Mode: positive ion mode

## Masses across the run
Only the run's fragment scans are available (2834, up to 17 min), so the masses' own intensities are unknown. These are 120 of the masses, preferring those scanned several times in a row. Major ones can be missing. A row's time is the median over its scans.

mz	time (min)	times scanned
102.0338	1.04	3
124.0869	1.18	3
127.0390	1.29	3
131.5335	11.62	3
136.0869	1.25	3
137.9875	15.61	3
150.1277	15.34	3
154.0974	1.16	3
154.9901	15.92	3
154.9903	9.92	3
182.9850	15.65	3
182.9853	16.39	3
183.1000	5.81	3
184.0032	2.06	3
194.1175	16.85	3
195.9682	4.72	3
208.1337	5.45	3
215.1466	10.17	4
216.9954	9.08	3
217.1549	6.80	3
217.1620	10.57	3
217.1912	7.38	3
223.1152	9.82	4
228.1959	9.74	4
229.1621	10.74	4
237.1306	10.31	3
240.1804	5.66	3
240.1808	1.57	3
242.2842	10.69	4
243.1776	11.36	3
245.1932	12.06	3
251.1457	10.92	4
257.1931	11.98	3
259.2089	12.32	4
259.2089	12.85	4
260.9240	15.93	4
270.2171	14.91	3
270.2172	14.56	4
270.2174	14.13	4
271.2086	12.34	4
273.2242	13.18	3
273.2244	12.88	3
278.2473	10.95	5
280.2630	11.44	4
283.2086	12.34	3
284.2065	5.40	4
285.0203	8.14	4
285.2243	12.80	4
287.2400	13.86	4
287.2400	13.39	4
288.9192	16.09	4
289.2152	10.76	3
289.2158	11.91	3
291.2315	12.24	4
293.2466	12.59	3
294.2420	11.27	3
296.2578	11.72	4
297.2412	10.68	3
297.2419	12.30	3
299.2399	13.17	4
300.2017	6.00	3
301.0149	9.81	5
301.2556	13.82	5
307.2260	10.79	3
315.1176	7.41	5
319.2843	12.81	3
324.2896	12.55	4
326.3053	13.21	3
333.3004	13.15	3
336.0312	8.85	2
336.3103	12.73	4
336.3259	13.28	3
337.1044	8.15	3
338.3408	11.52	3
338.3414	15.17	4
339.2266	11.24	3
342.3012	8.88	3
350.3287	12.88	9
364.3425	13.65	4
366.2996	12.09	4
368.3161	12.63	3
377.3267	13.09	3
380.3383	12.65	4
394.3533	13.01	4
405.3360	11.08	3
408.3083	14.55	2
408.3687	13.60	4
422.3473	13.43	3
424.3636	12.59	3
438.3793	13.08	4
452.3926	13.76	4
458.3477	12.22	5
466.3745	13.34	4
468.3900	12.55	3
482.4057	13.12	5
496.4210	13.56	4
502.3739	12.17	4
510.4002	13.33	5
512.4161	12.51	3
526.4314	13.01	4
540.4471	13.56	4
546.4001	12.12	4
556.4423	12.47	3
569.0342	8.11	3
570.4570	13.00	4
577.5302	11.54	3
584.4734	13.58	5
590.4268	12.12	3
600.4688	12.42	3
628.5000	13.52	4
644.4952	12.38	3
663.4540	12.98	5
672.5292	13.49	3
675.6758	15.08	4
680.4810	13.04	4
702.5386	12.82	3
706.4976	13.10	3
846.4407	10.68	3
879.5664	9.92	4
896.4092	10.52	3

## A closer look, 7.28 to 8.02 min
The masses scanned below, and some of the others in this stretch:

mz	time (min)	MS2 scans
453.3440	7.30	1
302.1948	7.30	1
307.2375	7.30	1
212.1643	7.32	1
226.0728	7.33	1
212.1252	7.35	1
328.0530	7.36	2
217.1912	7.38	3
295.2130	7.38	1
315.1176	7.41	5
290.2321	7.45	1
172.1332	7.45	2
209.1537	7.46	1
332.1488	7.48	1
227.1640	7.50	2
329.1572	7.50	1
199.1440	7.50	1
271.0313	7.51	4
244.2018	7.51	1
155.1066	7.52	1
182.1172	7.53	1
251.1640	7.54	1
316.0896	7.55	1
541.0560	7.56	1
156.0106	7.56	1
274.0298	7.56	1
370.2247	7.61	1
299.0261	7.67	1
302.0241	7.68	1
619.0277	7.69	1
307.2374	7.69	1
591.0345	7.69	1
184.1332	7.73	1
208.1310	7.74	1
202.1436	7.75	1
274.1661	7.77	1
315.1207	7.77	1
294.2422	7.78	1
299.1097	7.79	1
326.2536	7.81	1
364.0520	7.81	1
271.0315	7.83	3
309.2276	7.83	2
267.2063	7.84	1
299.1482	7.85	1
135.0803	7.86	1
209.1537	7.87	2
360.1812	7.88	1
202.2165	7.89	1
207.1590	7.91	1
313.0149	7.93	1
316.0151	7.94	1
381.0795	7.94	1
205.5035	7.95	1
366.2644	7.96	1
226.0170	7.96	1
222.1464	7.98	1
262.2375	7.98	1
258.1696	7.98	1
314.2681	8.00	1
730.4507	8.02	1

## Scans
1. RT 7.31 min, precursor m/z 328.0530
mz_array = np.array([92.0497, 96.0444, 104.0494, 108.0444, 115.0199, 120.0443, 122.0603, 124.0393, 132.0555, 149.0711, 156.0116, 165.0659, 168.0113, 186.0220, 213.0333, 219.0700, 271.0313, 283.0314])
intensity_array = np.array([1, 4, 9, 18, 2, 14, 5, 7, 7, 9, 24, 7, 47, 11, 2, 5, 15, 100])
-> Mass differences fit CH3NO to 283.0314. Low-mass fragments fit 104.0494 C7H6N+.

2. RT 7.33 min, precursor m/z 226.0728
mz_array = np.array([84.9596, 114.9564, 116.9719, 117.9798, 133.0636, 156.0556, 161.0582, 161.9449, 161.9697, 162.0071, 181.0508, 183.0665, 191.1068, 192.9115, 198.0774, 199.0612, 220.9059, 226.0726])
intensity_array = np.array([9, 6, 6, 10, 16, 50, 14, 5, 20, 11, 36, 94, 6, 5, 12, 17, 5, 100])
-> C11H8N5O+; most likely C11H7N5O as [M+H]+. No structure assigned.
Assigned peaks:
226.0726 C11H8N5O+ (precursor)
199.0612 C10H7N4O+ (loss of HCN)
198.0774 C10H8N5+ (loss of CO)
183.0665 C10H7N4+ (loss of HNCO)
156.0556 C9H6N3+ (loss of C2H2N2O)

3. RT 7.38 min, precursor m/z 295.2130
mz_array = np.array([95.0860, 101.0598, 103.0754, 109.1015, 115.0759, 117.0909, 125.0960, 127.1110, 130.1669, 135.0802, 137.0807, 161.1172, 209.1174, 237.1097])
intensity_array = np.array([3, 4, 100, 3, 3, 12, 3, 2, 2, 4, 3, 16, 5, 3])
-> C14H31O6+; most likely C14H30O6 as [M+H]+. No structure assigned. Likely class: Organooxygen compounds.
Candidates for C14H30O6 [M+H]+, with the chance of each:
CC(O)COC(C)COC(C)COC(C)COCCO (in silico) 0.14
CC(O)COCC(C)OCCOC(C)COCC(C)O 0.03
something else 0.83
Assigned peaks:
161.1172 C8H17O3+
117.0909 C6H13O2+
103.0754 C5H11O2+
101.0598 C5H9O2+

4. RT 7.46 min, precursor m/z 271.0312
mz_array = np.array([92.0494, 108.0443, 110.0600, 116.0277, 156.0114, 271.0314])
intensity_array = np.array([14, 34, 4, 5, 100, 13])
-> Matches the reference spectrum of sulfamethizole. Formula C9H10N4O2S2, ion [M+H]+, structure s1c(C)nnc1NS(=O)(=O)c1ccc(N)cc1. Belongs to Benzenoids > Benzene and substituted derivatives.
Assigned peaks:
271.0314 C9H11N4O2S2+ (precursor)
156.0114 C6H6NO2S+ (*S(=O)(=O)c1ccc(N)cc1)
116.0277 C3H6N3S+
110.0600 C6H8NO+
108.0443 C6H6NO+
92.0494 C6H6N+ (*c1ccc(N)cc1)

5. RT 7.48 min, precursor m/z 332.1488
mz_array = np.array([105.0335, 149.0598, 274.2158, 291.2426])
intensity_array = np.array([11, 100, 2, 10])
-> Composition C18H22NO5+; not identified further.
Assigned peaks:
149.0598 C9H9O2+
105.0335 C7H5O+

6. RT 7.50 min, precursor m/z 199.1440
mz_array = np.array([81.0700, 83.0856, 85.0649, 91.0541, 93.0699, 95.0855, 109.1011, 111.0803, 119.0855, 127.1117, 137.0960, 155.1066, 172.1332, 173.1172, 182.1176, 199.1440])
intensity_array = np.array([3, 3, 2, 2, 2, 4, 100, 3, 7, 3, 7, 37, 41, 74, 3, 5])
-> Composition C10H19N2O2+; not identified further.
Assigned peaks:
199.1440 C10H19N2O2+ (precursor)
172.1332 C9H18NO2+ (loss of HCN)
155.1066 C9H15O2+ (loss of CH4N2)
137.0960 C9H13O+ (loss of CH6N2O)
119.0855 C9H11+
109.1011 C8H13+ (loss of C2H6N2O2)
95.0855 C7H11+

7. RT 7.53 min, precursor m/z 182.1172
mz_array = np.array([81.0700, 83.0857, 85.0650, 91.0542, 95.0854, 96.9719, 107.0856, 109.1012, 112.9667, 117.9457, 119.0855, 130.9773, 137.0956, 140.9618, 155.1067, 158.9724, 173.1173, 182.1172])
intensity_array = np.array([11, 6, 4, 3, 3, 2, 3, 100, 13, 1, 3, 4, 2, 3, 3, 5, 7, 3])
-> Composition C10H16NO2+; not identified further.
Assigned peaks:
182.1172 C10H16NO2+ (precursor)
109.1012 C8H13+ (loss of C2H3NO2)
83.0857 C6H11+ (loss of C4H5NO2)
81.0700 C6H9+

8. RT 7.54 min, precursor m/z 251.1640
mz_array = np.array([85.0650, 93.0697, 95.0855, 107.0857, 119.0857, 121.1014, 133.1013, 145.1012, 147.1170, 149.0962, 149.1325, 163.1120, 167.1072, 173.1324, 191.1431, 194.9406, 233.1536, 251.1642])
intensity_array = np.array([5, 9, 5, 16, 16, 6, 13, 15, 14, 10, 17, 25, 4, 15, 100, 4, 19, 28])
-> Composition C15H23O3+; not identified further.
Assigned peaks:
251.1642 C15H23O3+ (precursor)
233.1536 C15H21O2+ (loss of H2O)
191.1431 C13H19O+ (loss of C2H4O2)
173.1324 C13H17+ (loss of C2H6O3)
167.1072 C10H15O2+ (loss of C5H8O)
163.1120 C11H15O+ (loss of C4H8O2)
149.1325 C11H17+
149.0962 C10H13O+
147.1170 C11H15+
145.1012 C11H13+
133.1013 C10H13+
121.1014 C9H13+
119.0857 C9H11+
107.0857 C8H11+
95.0855 C7H11+
93.0697 C7H9+
85.0650 C5H9O+

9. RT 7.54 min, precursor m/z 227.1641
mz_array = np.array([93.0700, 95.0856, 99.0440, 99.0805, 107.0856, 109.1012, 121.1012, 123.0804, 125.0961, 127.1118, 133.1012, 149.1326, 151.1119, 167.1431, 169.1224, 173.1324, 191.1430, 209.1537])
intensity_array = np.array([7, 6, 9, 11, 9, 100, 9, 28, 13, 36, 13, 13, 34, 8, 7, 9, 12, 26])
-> C13H23O3+; most likely C13H22O3 as [M+H]+. No structure assigned.
Candidates for C13H22O3 [M+H]+, with the chance of each:
6,6-dimethyl-2,5,10-undecanetrione, CC(=O)CCCC(C)(C)C(=O)CCC(C)=O 0.10
something else 0.90
Assigned peaks:
209.1537 C13H21O2+ (loss of H2O)
191.1430 C13H19O+ (loss of 2 H2O)
173.1324 C13H17+ (loss of 3 H2O)
169.1224 C10H17O2+ (loss of C3H6O)
167.1431 C11H19O+ (loss of C2H4O2)
151.1119 C10H15O+ (loss of C3H8O2)
149.1326 C11H17+ (loss of C2H6O3)
133.1012 C10H13+
127.1118 C8H15O+
125.0961 C8H13O+
123.0804 C8H11O+
121.1012 C9H13+
109.1012 C8H13+
107.0856 C8H11+
99.0805 C6H11O+
99.0440 C5H7O2+
95.0856 C7H11+
93.0700 C7H9+

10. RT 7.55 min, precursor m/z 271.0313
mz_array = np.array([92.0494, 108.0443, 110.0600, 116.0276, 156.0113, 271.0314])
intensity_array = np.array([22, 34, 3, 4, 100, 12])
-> C9H10N4O2S2, seen as [M+H]+. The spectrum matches sulfamethizole, Cc1nnc(NS(=O)(=O)c2ccc(N)cc2)s1 (MSI level 2). Belongs to Benzene and substituted derivatives.
Assigned peaks:
271.0314 C9H11N4O2S2+ (precursor)
156.0113 C6H6NO2S+ (*S(=O)(=O)c1ccc(N)cc1)
116.0276 C3H6N3S+
110.0600 C6H8NO+
108.0443 C6H6NO+
92.0494 C6H6N+ (*c1ccc(N)cc1)

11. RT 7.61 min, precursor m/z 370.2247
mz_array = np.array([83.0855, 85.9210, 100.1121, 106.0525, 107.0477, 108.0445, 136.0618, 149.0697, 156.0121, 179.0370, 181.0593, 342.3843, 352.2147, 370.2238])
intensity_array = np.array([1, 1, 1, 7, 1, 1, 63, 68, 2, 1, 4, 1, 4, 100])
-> No annotation.

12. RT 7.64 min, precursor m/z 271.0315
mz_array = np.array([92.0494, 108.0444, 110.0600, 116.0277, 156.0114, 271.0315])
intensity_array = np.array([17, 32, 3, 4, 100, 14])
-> C9H10N4O2S2, seen as [M+H]+. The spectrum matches sulfamethizole, Cc1nnc(NS(=O)(=O)c2ccc(N)cc2)s1 (MSI level 2).
Assigned peaks:
271.0315 C9H11N4O2S2+ (precursor)
156.0114 C6H6NO2S+ (*S(=O)(=O)c1ccc(N)cc1)
116.0277 C3H6N3S+
110.0600 C6H8NO+
108.0444 C6H6NO+
92.0494 C6H6N+ (*c1ccc(N)cc1)

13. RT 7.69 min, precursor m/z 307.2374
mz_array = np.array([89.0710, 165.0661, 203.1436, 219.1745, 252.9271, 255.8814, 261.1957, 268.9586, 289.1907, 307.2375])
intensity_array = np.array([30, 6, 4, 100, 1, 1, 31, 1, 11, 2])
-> C18H31N2O2+; most likely C18H30N2O2 as [M+H]+. No structure assigned.
Candidates for C18H30N2O2 [M+H]+, with the chance of each:
CC(NCc1cc(C(C)(C)C)c(O)c(C(C)(C)C)c1)C(N)=O (in silico) 0.08
CC(C)(C)c1cc(CN2CC(NO)C2)cc(C(C)(C)C)c1O 0.08
CN(CC(N)=O)Cc1cc(C(C)(C)C)c(O)c(C(C)(C)C)c1 (in silico) 0.03
something else 0.81
Assigned peaks:
307.2375 C18H31N2O2+ (precursor)
261.1957 C16H25N2O+ (loss of C2H6O)
219.1745 C15H23O+ (loss of C3H8N2O)
203.1436 C14H19O+
165.0661 C8H9N2O2+
89.0710 C3H9N2O+

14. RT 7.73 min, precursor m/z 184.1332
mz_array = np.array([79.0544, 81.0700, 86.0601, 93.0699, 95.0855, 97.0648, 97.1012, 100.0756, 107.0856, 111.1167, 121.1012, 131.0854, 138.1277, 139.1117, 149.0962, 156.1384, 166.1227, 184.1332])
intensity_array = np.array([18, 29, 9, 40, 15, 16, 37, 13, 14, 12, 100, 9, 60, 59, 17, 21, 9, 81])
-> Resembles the [M+H-H2O]+ spectrum of Sebacic acid (O=C(O)CCCCCCCCC(=O)O, m/z 185.1172); the precursor differs by +HN -O. Ion formula C10H18NO2+. The scaffold is a hypothesis.
Assigned peaks:
184.1332 C10H18NO2+ (precursor)
166.1227 C10H16NO+ (loss of H2O)
156.1384 C9H18NO+ (loss of CO)
149.0962 C10H13O+ (loss of H2O + NH3)
139.1117 C9H15O+ (loss of CH3NO)
138.1277 C9H16N+ (loss of CH2O2)
131.0854 C10H11+ (loss of 2 H2O + NH3)
121.1012 C9H13+ (loss of CH5NO2)
111.1167 C8H15+ (loss of C2H3NO2)
107.0856 C8H11+ (loss of C2H7NO2)
97.1012 C7H13+ (loss of C3H5NO2)
97.0648 C6H9O+ (loss of C4H9NO)
95.0855 C7H11+ (loss of C3H7NO2)
93.0699 C7H9+ (loss of C3H9NO2)
81.0700 C6H9+
79.0544 C6H7+

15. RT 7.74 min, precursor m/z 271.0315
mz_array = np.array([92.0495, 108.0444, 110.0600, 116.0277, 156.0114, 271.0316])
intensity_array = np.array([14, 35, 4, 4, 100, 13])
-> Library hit: sulfamethizole; C9H10N4O2S2; [M+H]+; Cc1nnc(NS(=O)(=O)c2ccc(N)cc2)s1. Regioisomers cannot be ruled out by MS2.
Assigned peaks:
271.0316 C9H11N4O2S2+ (precursor)
156.0114 C6H6NO2S+ (*S(=O)(=O)c1ccc(N)cc1)
116.0277 C3H6N3S+
110.0600 C6H8NO+
108.0444 C6H6NO+
92.0495 C6H6N+ (*c1ccc(N)cc1)

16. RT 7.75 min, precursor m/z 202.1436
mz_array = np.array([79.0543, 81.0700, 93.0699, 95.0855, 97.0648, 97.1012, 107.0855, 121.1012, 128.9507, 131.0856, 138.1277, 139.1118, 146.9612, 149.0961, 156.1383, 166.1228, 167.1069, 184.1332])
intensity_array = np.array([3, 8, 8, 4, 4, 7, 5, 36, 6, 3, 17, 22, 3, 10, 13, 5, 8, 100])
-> [M+H]+ of C10H19NO3; best candidate, uncertain: 10-amino-10-oxodecanoic acid, NC(=O)CCCCCCCCC(=O)O. Likely class: Fatty Acyls.
Candidates for C10H19NO3 [M+H]+, with the chance of each:
10-amino-10-oxodecanoic acid, NC(=O)CCCCCCCCC(=O)O 0.62
8-amino-3,6-dimethyl-8-oxooctanoic acid, CC(CCC(C)CC(=O)O)CC(N)=O 0.08
something else 0.30
Assigned peaks:
184.1332 C10H18NO2+ (loss of H2O)
167.1069 C10H15O2+ (loss of H2O + NH3)
166.1228 C10H16NO+ (loss of 2 H2O)
156.1383 C9H18NO+ (loss of CH2O2)
149.0961 C10H13O+ (loss of 2 H2O + NH3)
139.1118 C9H15O+ (loss of CH5NO2)
138.1277 C9H16N+ (loss of CH2O2 + H2O)
121.1012 C9H13+
107.0855 C8H11+
97.1012 C7H13+
93.0699 C7H9+
81.0700 C6H9+

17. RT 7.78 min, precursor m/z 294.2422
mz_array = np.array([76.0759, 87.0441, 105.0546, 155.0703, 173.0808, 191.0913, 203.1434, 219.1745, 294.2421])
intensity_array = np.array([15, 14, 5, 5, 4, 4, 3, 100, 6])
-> C18H32NO2+; most likely C18H31NO2 as [M+H]+. No structure assigned. Likely class: Benzene and substituted derivatives.
Candidates for C18H31NO2 [M+H]+, with the chance of each:
2,6-ditert-butyl-4-[(3-hydroxypropylamino)methyl]phenol, CC(C)(C)c1cc(CNCCCO)cc(C(C)(C)C)c1O 0.48
CN(CCO)Cc1cc(C(C)(C)C)c(O)c(C(C)(C)C)c1 0.10
CC(CO)NCc1cc(C(C)(C)C)c(O)c(C(C)(C)C)c1 0.04
2,6-ditert-butyl-4-[(2-hydroxypropylamino)methyl]phenol, CC(O)CNCc1cc(C(C)(C)C)c(O)c(C(C)(C)C)c1 0.03
something else 0.35
Assigned peaks:
294.2421 C18H32NO2+ (precursor)
219.1745 C15H23O+ (loss of C3H9NO)
87.0441 C4H7O2+
76.0759 C3H10NO+

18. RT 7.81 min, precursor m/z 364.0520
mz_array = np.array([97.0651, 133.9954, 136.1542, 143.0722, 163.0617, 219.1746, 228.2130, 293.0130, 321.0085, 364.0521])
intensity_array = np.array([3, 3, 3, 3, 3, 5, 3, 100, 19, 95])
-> Tentative formulas, best first: C9H16N3NaO9P+ 0.15.

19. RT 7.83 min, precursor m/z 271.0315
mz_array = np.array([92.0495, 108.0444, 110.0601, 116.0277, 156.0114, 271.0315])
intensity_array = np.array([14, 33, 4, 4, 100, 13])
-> Level 2: sulfamethizole | C9H10N4O2S2 | [M+H]+ | Cc1nnc(NS(=O)(=O)c2ccc(N)cc2)s1. Class: Benzene and substituted derivatives.
Assigned peaks:
271.0315 C9H11N4O2S2+ (precursor)
156.0114 C6H6NO2S+ (*S(=O)(=O)c1ccc(N)cc1)
116.0277 C3H6N3S+
110.0601 C6H8NO+
108.0444 C6H6NO+
92.0495 C6H6N+ (*c1ccc(N)cc1)

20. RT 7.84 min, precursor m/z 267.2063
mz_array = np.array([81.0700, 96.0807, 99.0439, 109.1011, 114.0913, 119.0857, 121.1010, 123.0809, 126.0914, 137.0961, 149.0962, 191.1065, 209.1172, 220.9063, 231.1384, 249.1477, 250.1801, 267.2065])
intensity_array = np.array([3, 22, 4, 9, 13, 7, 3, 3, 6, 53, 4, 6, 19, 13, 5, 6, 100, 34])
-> Composition C15H27N2O2+; not identified further.
Assigned peaks:
267.2065 C15H27N2O2+ (precursor)
250.1801 C15H24NO2+ (loss of NH3)
137.0961 C9H13O+
126.0914 C7H12NO+
119.0857 C9H11+
114.0913 C6H12NO+
109.1011 C8H13+
96.0807 C6H10N+

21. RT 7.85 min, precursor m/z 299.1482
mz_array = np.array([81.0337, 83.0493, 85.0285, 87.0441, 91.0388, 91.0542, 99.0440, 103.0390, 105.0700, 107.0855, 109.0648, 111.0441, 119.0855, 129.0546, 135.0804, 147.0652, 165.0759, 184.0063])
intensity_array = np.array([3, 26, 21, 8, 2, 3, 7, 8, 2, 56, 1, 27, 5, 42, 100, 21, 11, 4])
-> C15H23O6+; most likely C15H22O6 as [M+H]+. No structure assigned.
Candidates for C15H22O6 [M+H]+, with the chance of each:
Cc1ccc(C2OCC(O)C(C(O)C(O)CO)O2)cc1C 0.15
Cc1ccc(C2OC(CO)C(O)C(C(O)CO)O2)cc1C 0.08
Cc1ccc(C2OCC(O)C(C(O)C(O)CO)O2)c(C)c1 0.06
something else 0.71
Assigned peaks:
165.0759 C6H13O5+
147.0652 C6H11O4+
135.0804 C9H11O+
129.0546 C6H9O3+
119.0855 C9H11+
111.0441 C6H7O2+
107.0855 C8H11+
103.0390 C4H7O3+
99.0440 C5H7O2+
87.0441 C4H7O2+
85.0285 C4H5O2+
83.0493 C5H7O+

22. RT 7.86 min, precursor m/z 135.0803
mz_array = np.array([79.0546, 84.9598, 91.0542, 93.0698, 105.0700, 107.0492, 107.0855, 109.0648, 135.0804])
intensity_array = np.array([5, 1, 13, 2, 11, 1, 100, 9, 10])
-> Composition C9H11O+; not identified further. Likely class: Benzene and substituted derivatives.
Assigned peaks:
135.0804 C9H11O+ (precursor)
109.0648 C7H9O+ (loss of C2H2)
107.0855 C8H11+ (loss of CO)
105.0700 C8H9+ (loss of CH2O)
91.0542 C7H7+ (loss of C2H4O)
79.0546 C6H7+ (loss of C3H4O)

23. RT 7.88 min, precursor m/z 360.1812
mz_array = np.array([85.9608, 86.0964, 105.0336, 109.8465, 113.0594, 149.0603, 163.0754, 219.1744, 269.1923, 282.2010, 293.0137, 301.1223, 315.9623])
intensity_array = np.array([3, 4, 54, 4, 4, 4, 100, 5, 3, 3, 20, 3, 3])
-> Composition C20H26NO5+; not identified further.
Assigned peaks:
219.1744 C15H23O+
163.0754 C10H11O2+
149.0603 C9H9O2+
105.0336 C7H5O+

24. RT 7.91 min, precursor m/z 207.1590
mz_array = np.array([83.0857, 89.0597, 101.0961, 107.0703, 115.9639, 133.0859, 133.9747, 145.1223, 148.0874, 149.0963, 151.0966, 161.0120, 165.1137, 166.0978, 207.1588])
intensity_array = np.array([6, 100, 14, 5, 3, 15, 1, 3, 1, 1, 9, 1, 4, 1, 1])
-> Best structure, with high confidence: Triethylene glycol monobutyl ether, CCCCOCCOCCOCCO (C10H22O4, [M+H]+). Likely class: Organooxygen compounds.
Candidates for C10H22O4 [M+H]+, with the chance of each:
Triethylene glycol monobutyl ether, CCCCOCCOCCOCCO 0.98
something else 0.02
Assigned peaks:
207.1588 C10H23O4+ (precursor)
151.0966 C6H15O4+ (*OCCOCCOCCO)
133.0859 C6H13O3+ (*CCOCCOCCO)
107.0703 C4H11O3+ (*OCCOCCO)
101.0961 C6H13O+ (*CCOCCCC)
89.0597 C4H9O2+ (*CCOCCO)
83.0857 C6H11+

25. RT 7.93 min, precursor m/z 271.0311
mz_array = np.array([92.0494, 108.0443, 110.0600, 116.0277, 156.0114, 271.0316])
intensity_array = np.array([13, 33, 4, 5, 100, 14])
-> Neutral formula C9H10N4O2S2 ([M+H]+); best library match sulfamethizole, SMILES Cc1nnc(NS(=O)(=O)c2ccc(N)cc2)s1. Compound class: Benzenoids > Benzene and substituted derivatives.
Assigned peaks:
271.0316 C9H11N4O2S2+ (precursor)
156.0114 C6H6NO2S+ (*S(=O)(=O)c1ccc(N)cc1)
116.0277 C3H6N3S+
110.0600 C6H8NO+
108.0443 C6H6NO+
92.0494 C6H6N+ (*c1ccc(N)cc1)

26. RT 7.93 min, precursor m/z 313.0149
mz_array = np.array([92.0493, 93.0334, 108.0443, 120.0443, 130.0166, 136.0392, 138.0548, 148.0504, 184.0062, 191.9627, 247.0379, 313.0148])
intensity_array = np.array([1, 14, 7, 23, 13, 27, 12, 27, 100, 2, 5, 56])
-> C11H10ClN4O3S+; most likely C11H9ClN4O3S as [M+H]+. No structure assigned.
Candidates for C11H9ClN4O3S [M+H]+, with the chance of each:
N-[4-[(6-chloropyridazin-3-yl)sulfamoyl]phenyl]formamide, O=CNc1ccc(S(=O)(=O)Nc2ccc(Cl)nn2)cc1 (in silico) 0.23
something else 0.77
Assigned peaks:
313.0148 C11H10ClN4O3S+ (precursor)
247.0379 C11H8ClN4O+ (loss of H2O2S)
184.0062 C7H6NO3S+
148.0504 C7H6N3O+
138.0548 C7H8NO2+
136.0392 C7H6NO2+
130.0166 C4H5ClN3+
120.0443 C7H6NO+
108.0443 C6H6NO+
93.0334 C6H5O+

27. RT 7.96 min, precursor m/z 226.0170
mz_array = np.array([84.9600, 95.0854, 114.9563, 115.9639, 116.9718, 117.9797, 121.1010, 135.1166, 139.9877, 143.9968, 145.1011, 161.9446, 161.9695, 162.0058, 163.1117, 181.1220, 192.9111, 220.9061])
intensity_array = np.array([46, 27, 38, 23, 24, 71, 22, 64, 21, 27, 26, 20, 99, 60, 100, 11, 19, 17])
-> No confident match or formula.

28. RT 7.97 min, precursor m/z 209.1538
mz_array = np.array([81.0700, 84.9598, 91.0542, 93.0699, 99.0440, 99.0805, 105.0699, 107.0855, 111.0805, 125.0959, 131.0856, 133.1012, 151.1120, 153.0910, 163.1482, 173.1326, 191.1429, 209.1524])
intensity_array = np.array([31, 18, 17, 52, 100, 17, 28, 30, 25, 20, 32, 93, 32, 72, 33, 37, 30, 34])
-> Composition C13H21O2+; not identified further.
Assigned peaks:
209.1524 C13H21O2+ (precursor)
191.1429 C13H19O+ (loss of H2O)
173.1326 C13H17+ (loss of 2 H2O)
163.1482 C12H19+ (loss of CH2O2)
153.0910 C9H13O2+ (loss of C4H8)
151.1120 C10H15O+ (loss of C3H6O)
133.1012 C10H13+ (loss of C3H8O2)
131.0856 C10H11+
125.0959 C8H13O+ (loss of C5H8O)
111.0805 C7H11O+ (loss of C6H10O)
107.0855 C8H11+
105.0699 C8H9+
99.0805 C6H11O+
99.0440 C5H7O2+
93.0699 C7H9+
91.0542 C7H7+
81.0700 C6H9+

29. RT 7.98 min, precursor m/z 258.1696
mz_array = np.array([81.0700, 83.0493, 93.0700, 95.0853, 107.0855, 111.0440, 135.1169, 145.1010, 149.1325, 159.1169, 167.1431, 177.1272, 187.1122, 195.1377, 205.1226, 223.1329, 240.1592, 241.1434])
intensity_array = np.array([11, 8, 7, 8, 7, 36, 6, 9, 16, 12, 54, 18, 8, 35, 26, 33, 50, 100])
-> Composition C13H24NO4+; not identified further.
Assigned peaks:
241.1434 C13H21O4+ (loss of NH3)
240.1592 C13H22NO3+ (loss of H2O)
223.1329 C13H19O3+ (loss of H2O + NH3)
205.1226 C13H17O2+ (loss of 2 H2O + NH3)
195.1377 C12H19O2+ (loss of CH5NO2)
187.1122 C13H15O+
177.1272 C12H17O+
167.1431 C11H19O+ (loss of C2H5NO3)
159.1169 C12H15+
149.1325 C11H17+
145.1010 C11H13+
135.1169 C10H15+
111.0440 C6H7O2+
107.0855 C8H11+
95.0853 C7H11+
93.0700 C7H9+
83.0493 C5H7O+
81.0700 C6H9+

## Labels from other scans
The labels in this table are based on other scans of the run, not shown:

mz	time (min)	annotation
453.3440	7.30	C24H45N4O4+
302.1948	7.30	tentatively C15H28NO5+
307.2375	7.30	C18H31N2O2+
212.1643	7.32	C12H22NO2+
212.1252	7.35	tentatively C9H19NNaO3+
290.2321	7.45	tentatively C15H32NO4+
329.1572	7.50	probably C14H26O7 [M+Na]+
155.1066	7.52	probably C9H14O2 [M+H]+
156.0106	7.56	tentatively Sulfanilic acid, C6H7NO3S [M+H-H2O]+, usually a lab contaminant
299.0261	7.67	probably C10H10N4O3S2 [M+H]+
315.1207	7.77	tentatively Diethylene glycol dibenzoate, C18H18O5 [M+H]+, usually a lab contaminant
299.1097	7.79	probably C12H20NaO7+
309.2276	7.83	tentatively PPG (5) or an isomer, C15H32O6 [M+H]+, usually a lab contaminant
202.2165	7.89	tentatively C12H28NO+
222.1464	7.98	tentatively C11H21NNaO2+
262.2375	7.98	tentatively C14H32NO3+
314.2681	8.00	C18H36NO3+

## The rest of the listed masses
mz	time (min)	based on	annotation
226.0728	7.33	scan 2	probably C11H7N5O [M+H]+
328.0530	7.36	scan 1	unknown
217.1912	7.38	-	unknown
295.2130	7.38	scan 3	probably C14H30O6 [M+H]+
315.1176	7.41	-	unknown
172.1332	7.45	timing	probably [M+NH4]+ of the molecule that gives 155.1066 (C9H14O2)
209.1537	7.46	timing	probably [M+H-H2O]+ of the molecule that gives 227.1640 (C13H22O3)
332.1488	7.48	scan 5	C18H22NO5+
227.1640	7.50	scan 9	probably C13H22O3 [M+H]+
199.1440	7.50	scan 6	C10H19N2O2+
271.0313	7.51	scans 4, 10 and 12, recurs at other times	putatively sulfamethizole, C9H10N4O2S2 [M+H]+, often an added standard (perhaps background, or a peak's tail)
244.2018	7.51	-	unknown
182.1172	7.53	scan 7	C10H16NO2+
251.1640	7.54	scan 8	C15H23O3+
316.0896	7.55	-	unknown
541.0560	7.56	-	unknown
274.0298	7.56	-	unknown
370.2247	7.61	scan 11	unknown
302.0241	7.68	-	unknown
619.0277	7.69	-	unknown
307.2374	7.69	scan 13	probably C18H30N2O2 [M+H]+
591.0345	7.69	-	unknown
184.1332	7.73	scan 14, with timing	probably [M+H-H2O]+ of the molecule that gives 202.1436 (tentatively 10-amino-10-oxodecanoic acid)
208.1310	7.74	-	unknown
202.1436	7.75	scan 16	tentatively 10-amino-10-oxodecanoic acid, C10H19NO3 [M+H]+
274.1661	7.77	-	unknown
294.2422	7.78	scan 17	probably C18H31NO2 [M+H]+
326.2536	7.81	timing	probably [M+NH4]+ of the molecule that gives 309.2276 (tentatively PPG (5) or an isomer), usually a lab contaminant
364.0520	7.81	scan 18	unknown
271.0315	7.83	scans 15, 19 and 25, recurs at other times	putatively sulfamethizole, C9H10N4O2S2 [M+H]+, often an added standard (perhaps background, or a peak's tail)
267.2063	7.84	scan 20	C15H27N2O2+
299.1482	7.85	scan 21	probably C15H22O6 [M+H]+
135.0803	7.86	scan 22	C9H11O+
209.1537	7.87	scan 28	C13H21O2+
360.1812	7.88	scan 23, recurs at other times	C20H26NO5+ (perhaps background, or a peak's tail)
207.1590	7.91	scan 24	Triethylene glycol monobutyl ether, C10H22O4 [M+H]+, usually a lab contaminant
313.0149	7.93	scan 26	probably C11H9ClN4O3S [M+H]+
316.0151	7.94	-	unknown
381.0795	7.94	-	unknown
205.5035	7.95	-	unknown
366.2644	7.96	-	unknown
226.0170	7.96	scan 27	unknown
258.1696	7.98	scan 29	C13H24NO4+
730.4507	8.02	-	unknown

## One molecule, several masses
- At 7.50 min, 2 masses probably come from one molecule, C13H22O3: 227.1640 [M+H]+ and 209.1537 [M+H-H2O]+.
- At 7.52 min, 2 masses probably come from one molecule, C9H14O2: 155.1066 [M+H]+ and 172.1332 [M+NH4]+.
- At 7.75 min, 2 masses probably come from one molecule, tentatively 10-amino-10-oxodecanoic acid (C10H19NO3): 202.1436 [M+H]+ and 184.1332 [M+H-H2O]+.
- At 7.83 min, 2 masses probably come from one molecule, tentatively PPG (5) or an isomer (C15H32O6), usually a lab contaminant: 309.2276 [M+H]+ and 326.2536 [M+NH4]+.